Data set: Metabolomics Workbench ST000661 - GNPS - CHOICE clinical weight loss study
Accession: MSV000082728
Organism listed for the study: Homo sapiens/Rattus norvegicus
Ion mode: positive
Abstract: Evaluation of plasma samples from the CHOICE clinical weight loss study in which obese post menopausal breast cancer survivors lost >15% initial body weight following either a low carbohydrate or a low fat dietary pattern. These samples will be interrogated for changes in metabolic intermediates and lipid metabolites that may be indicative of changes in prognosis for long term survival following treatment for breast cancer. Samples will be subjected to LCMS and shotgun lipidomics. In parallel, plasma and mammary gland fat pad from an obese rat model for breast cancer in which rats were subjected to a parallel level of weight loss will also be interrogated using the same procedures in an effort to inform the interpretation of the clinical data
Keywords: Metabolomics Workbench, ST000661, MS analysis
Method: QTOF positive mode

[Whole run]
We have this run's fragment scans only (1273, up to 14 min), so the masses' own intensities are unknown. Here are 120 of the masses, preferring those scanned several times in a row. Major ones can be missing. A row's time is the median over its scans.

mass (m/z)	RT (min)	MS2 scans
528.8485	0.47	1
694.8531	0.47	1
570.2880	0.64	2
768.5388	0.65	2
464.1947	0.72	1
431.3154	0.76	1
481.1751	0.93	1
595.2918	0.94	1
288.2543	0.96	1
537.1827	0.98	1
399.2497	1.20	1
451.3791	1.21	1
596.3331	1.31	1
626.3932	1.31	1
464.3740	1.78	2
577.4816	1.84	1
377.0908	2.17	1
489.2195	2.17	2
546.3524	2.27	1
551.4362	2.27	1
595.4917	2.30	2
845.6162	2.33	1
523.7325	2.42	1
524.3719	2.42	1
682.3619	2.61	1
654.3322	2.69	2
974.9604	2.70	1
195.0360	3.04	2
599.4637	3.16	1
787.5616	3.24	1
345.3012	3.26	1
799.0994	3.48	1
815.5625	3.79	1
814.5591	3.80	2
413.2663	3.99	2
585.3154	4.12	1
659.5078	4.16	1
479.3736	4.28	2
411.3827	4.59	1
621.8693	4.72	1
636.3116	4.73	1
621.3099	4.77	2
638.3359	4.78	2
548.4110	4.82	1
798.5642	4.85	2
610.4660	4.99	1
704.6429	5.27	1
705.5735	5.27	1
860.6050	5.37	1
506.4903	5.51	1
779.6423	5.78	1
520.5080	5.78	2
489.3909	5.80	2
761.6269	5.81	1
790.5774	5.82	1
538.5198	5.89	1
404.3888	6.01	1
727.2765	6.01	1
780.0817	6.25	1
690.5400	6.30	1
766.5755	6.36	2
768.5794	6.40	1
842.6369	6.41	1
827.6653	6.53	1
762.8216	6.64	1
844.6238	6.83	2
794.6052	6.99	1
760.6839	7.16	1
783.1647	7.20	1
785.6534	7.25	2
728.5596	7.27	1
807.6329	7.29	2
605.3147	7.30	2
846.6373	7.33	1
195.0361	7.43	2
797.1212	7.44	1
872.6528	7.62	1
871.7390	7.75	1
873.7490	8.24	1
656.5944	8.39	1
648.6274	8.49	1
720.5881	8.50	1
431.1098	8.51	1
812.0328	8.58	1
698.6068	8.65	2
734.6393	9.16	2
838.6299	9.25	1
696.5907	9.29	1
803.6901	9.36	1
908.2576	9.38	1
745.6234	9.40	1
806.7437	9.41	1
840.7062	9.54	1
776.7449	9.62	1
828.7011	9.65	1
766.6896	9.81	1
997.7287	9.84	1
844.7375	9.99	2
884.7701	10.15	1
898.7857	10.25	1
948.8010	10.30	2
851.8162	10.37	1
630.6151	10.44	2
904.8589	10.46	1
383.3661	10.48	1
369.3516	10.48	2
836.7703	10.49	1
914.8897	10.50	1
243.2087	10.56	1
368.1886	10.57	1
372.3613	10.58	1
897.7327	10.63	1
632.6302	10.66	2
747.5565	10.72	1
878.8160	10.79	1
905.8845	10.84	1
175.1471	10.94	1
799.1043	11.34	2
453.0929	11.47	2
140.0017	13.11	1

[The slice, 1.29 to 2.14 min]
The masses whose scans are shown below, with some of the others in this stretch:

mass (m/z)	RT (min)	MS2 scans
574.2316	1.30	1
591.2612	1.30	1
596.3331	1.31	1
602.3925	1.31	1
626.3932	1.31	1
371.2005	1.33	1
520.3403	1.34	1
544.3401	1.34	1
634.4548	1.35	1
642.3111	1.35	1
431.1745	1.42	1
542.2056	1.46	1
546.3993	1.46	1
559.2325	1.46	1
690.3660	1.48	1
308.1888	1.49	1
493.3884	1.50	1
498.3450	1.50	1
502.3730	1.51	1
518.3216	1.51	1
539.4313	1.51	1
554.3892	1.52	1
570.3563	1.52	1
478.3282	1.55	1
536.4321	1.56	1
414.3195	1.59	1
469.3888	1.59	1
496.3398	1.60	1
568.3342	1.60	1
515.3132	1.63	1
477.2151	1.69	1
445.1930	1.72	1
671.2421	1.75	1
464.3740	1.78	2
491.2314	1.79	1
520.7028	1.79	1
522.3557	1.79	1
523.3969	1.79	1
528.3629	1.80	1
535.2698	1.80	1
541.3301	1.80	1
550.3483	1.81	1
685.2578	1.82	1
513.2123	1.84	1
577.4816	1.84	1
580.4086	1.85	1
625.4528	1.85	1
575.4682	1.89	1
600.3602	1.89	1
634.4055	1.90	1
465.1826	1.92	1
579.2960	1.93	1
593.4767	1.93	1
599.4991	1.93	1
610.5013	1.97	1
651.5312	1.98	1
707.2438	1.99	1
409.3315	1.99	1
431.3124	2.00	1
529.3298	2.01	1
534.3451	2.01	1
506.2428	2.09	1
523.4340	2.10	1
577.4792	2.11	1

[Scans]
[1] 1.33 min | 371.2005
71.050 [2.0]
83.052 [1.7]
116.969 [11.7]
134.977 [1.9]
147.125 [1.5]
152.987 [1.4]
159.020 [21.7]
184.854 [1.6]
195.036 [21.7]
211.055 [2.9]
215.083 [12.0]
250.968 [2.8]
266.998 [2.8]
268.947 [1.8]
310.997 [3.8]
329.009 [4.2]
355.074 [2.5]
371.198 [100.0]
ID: Small ions: 147.125 C5H15N4O+, 71.050 C4H7O+.

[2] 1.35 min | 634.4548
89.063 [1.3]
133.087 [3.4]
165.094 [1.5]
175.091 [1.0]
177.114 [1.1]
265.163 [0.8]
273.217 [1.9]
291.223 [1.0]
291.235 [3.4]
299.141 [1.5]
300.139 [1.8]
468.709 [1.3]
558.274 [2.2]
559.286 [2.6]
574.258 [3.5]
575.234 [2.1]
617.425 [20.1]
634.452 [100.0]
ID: Tentatively Nonoxynol-9, CCCCCCCCCc1ccc(OCCOCCOCCOCCOCCOCCOCCOCCOCCO)cc1 (C33H60O10, [M+NH4]+). Class: Phenol ethers. This scan alone may not settle the call.
Ranked candidates for C33H60O10 [M+NH4]+:
Nonoxynol-9, CCCCCCCCCc1ccc(OCCOCCOCCOCCOCCOCCOCCOCCOCCO)cc1, p=0.55
CCC(C)CCC(CC)c1ccc(OCCOCCOCCOCCOCCOCCOCCOCCOCCO)cc1, p=0.06
CCC(C)CC(C)(CC)c1ccc(OCCOCCOCCOCCOCCOCCOCCOCCOCCO)cc1, p=0.05
CCCCCCC(C)(C)c1ccc(OCCOCCOCCOCCOCCOCCOCCOCCOCCO)cc1, p=0.03
something else, p=0.31
Fragment ions:
133.087 = C6H13O3+
617.425 = C33H61O10+
634.452 = precursor

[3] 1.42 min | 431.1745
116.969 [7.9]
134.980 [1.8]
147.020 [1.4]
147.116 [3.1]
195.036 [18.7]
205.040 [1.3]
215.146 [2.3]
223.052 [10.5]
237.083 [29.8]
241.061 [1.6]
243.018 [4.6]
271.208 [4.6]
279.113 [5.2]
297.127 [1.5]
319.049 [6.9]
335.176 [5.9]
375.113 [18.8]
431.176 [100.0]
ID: Precursor loses C4H8 to 375.113. Small ions: 147.116 C11H15+.

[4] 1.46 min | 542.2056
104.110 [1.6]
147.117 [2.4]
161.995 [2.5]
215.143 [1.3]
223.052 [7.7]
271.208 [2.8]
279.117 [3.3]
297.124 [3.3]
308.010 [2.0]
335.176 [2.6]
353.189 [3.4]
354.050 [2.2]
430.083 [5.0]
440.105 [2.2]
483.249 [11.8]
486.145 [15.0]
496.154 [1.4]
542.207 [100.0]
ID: Precursor loses C4H8 to 486.145. Small ions: 147.117 C11H15+.

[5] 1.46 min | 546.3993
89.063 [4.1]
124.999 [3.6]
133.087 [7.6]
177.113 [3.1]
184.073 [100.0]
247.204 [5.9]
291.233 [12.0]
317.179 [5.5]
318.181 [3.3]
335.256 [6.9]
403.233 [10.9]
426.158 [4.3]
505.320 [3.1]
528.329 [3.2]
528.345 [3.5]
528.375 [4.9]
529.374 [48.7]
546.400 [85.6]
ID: Precursor loses NH3 to 529.374. Small ions: 133.087 C6H13O3+.

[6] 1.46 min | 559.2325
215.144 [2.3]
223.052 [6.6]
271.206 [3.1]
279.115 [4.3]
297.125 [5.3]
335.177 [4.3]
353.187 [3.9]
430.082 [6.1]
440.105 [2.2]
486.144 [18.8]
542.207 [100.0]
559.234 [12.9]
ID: Precursor loses NH3 to 542.207.

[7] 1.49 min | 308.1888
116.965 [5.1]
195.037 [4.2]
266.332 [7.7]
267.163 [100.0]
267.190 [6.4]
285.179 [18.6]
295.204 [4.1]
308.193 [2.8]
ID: Tentative formulas, best first: C14H30NO4S+ 0.08.

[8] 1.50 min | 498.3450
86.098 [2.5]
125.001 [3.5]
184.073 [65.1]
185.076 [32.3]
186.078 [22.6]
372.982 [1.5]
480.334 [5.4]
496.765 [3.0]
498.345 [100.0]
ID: Tentative composition C24H51NO7P+. The selected precursor is its M+2 isotope peak.

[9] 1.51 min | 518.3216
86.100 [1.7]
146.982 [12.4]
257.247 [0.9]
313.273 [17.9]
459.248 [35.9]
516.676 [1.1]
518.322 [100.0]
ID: A weak lead: LPC 16:0, C24H50NO7P, [M+Na]+.
Fragment ions:
146.982 = C2H5NaO4P+
313.273 = C19H37O3+
459.248 = C21H41NaO7P+
518.322 = precursor

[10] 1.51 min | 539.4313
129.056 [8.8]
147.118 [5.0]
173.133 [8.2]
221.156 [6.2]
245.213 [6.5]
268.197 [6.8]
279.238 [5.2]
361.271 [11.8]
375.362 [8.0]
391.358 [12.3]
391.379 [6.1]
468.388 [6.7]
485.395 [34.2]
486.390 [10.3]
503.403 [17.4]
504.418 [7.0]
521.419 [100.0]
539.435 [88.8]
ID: Precursor loses H2O to 521.419. Small ions: 173.133 C13H17+.

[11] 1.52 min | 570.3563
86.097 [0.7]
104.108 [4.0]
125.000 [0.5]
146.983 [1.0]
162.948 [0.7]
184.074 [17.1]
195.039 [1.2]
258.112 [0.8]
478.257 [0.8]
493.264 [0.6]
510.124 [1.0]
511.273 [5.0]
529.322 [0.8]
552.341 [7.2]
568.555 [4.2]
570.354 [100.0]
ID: Probably LPC 22:5, C30H52NO7P, as [M+H]+. This scan alone may not settle the call.
Fragment ions:
104.108 = C5H14NO+
184.074 = C5H15NO4P+
570.354 = precursor

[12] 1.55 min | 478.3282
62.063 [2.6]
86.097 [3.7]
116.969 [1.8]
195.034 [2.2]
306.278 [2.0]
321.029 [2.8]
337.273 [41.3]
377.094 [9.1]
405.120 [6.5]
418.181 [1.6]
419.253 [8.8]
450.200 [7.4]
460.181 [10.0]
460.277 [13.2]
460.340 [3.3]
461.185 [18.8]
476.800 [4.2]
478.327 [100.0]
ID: Tentative composition C24H49NO6P+. This scan alone may not settle the call.

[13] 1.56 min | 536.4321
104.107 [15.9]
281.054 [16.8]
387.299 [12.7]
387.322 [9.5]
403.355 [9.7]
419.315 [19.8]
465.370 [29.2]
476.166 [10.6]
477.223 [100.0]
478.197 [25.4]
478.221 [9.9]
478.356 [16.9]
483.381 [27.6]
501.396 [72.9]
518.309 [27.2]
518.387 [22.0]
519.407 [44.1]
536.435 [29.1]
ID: Tentative composition C32H58NO5+.

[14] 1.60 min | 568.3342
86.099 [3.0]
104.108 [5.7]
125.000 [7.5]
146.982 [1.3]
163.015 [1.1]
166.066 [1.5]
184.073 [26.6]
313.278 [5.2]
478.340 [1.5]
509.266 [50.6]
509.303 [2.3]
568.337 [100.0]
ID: Likely formula C28H52NO7P ([M+Na]+, ion C28H52NNaO7P+). Class: Glycerophospholipids.
Fragment ions:
104.108 = C5H14NO+
313.278 = C22H35N+•
509.266 = C25H43NaO7P+
568.337 = precursor

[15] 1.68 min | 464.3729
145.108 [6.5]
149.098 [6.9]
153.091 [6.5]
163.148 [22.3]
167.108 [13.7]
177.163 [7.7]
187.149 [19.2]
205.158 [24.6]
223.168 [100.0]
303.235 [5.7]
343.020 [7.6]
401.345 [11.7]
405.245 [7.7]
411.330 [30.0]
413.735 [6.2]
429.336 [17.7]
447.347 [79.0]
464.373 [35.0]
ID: Likely formula C28H46O4 ([M+NH4]+, ion C28H50NO4+).
Fragment ions:
153.091 = C9H13O2+
163.148 = C12H19+
167.108 = C10H15O2+
177.163 = C13H21+
187.149 = C14H19+
205.158 = C14H21O+
223.168 = C14H23O2+
429.336 = C28H45O3+
447.347 = C28H47O4+
464.373 = precursor

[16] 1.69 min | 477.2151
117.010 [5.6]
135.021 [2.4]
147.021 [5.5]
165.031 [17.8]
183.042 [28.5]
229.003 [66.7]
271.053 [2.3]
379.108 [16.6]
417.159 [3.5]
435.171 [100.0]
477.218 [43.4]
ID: Tentative composition C22H39O7P2+. Class: Benzene and substituted derivatives.
Fragment ions:
147.021 = C5H8O3P+
165.031 = C5H10O4P+
229.003 = C5H11O6P2+
379.108 = C15H25O7P2+
435.171 = C19H33O7P2+
477.218 = precursor

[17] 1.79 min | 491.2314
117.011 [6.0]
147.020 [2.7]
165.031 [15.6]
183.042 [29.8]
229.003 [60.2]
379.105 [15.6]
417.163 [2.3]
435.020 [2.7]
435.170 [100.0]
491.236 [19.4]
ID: Tentative composition C23H41O7P2+. Class: Benzene and substituted derivatives.
Fragment ions:
165.031 = C5H10O4P+
229.003 = C5H11O6P2+
379.105 = C15H25O7P2+
435.170 = C19H33O7P2+
491.236 = precursor

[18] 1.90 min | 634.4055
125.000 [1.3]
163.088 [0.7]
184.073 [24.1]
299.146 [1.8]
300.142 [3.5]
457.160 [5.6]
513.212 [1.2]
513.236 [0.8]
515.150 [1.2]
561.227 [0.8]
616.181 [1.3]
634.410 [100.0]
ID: A weak lead: PC 24:2;O, C32H60NO9P, [M+H]+. This scan alone may not settle the call.
Fragment ions:
125.000 = C2H6O4P+
184.073 = C5H15NO4P+
634.410 = precursor

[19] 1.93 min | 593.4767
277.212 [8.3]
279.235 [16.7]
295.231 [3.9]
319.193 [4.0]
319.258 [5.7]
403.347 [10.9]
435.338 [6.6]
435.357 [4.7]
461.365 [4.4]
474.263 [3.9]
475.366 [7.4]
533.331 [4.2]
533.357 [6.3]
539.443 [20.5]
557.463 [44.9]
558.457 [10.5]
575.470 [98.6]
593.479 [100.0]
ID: Tentative composition C36H65O6+. The call may need more than this one scan.

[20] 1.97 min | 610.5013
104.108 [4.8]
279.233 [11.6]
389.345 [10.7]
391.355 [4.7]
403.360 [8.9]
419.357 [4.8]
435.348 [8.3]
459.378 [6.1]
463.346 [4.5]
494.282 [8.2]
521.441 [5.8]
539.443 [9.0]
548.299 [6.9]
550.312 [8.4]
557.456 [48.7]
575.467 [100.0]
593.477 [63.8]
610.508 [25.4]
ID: Precursor loses NH3 to 593.477, H2O + NH3 to 575.467.

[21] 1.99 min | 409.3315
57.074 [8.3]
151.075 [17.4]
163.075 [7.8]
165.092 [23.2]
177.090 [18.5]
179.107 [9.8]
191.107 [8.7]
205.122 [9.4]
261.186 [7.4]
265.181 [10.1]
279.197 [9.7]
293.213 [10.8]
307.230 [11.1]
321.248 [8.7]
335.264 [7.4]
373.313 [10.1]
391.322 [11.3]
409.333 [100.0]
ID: Tentative composition C25H45O4+. This scan alone may not settle the call.
Fragment ions:
151.075 = C9H11O2+
163.075 = C10H11O2+
165.092 = C10H13O2+
177.090 = C11H13O2+
179.107 = C11H15O2+
191.107 = C12H15O2+
205.122 = C13H17O2+
265.181 = C16H25O3+
293.213 = C18H29O3+
391.322 = C25H43O3+
409.333 = precursor

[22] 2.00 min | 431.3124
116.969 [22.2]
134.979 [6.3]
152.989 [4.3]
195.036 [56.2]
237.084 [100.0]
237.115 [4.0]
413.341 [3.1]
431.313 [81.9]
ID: Tentative composition C25H44NaO4+. Another ion of the same compound would help confirm this. Much of the strong signal is not assigned to this ion.

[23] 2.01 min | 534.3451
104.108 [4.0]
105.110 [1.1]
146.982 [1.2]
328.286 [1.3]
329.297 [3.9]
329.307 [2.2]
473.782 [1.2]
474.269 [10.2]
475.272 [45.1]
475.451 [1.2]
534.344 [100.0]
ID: Precursor loses C3H9N to 475.272. Small ions: 104.108 C5H14NO+.

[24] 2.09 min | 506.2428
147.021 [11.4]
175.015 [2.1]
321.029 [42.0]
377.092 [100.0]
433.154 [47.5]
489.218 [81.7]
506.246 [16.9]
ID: Likely formula C23H38O7P2 ([M+NH4]+, ion C23H42NO7P2+).
Ranked candidates for C23H38O7P2 [M+NH4]+:
CC(C)(C)c1cc(C(C)(C)C)c(OP2OCC3(CO2)COP(=O)(O)OC3)c(C(C)(C)C)c1 (in silico), p=0.18
something else, p=0.82
Fragment ions:
147.021 = C5H8O3P+
321.029 = C11H15O7P2+
377.092 = C15H23O7P2+
433.154 = C19H31O7P2+
489.218 = C23H39O7P2+
506.246 = precursor

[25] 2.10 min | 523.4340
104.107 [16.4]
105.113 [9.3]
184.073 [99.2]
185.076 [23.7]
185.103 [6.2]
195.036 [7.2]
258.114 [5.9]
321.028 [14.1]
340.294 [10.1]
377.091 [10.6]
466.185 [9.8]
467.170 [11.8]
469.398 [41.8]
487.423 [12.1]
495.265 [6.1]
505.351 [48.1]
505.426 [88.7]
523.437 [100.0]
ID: Small ions: 105.113 C3H13N4+, 104.107 C5H14NO+. Often a marker: 104.107 (choline); isomers are possible.

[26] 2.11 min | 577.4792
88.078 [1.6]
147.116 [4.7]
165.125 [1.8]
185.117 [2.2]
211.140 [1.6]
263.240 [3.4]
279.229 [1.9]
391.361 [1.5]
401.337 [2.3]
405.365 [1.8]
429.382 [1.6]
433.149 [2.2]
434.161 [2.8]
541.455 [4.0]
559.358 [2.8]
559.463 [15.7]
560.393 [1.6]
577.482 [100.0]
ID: Tentative composition C36H65O5+. This scan alone may not settle the call.

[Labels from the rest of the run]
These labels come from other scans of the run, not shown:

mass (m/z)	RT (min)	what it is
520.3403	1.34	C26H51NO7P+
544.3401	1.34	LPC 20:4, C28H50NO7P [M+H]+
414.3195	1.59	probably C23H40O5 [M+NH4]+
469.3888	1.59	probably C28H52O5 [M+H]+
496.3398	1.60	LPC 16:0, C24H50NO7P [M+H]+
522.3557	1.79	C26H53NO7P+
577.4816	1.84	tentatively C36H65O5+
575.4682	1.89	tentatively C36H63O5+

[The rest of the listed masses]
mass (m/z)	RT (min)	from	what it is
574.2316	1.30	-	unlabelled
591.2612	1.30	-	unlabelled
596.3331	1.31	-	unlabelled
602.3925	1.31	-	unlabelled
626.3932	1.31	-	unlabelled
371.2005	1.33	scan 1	unlabelled
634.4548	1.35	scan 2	tentatively Nonoxynol-9, C33H60O10 [M+NH4]+, usually a lab contaminant
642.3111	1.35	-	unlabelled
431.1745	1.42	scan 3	unlabelled
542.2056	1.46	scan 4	unlabelled
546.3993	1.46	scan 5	unlabelled
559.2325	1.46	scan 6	unlabelled
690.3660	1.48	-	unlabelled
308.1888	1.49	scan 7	unlabelled
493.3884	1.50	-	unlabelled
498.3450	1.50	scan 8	perhaps an isotope peak of C24H51NO7P+
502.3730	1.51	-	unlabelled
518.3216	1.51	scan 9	tentatively LPC 16:0, C24H50NO7P [M+Na]+
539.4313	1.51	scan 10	unlabelled
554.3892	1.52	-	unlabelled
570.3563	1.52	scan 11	likely LPC 22:5, C30H52NO7P [M+H]+
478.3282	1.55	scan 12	tentatively C24H49NO6P+
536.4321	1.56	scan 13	tentatively C32H58NO5+
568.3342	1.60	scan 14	probably C28H52NO7P [M+Na]+
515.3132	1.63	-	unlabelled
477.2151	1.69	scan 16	tentatively C22H39O7P2+
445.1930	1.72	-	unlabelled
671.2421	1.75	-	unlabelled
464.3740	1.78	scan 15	probably C28H46O4 [M+NH4]+
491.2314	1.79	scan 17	tentatively C23H41O7P2+
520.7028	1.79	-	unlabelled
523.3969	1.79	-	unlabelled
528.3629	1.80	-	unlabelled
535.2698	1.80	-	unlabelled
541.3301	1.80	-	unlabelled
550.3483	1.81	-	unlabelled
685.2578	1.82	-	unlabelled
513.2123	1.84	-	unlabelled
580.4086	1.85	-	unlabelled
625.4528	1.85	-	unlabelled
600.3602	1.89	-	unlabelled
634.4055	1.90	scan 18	tentatively PC 24:2;O, C32H60NO9P [M+H]+
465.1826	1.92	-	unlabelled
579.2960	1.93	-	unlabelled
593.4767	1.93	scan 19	tentatively C36H65O6+
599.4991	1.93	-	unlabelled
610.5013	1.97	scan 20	unlabelled
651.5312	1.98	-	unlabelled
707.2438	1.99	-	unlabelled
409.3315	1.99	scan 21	tentatively C25H45O4+
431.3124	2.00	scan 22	tentatively C25H44NaO4+ (the spectrum may be mixed)
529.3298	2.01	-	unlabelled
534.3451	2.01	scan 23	unlabelled
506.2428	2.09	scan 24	probably C23H38O7P2 [M+NH4]+
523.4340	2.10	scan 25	unlabelled
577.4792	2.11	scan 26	tentatively C36H65O5+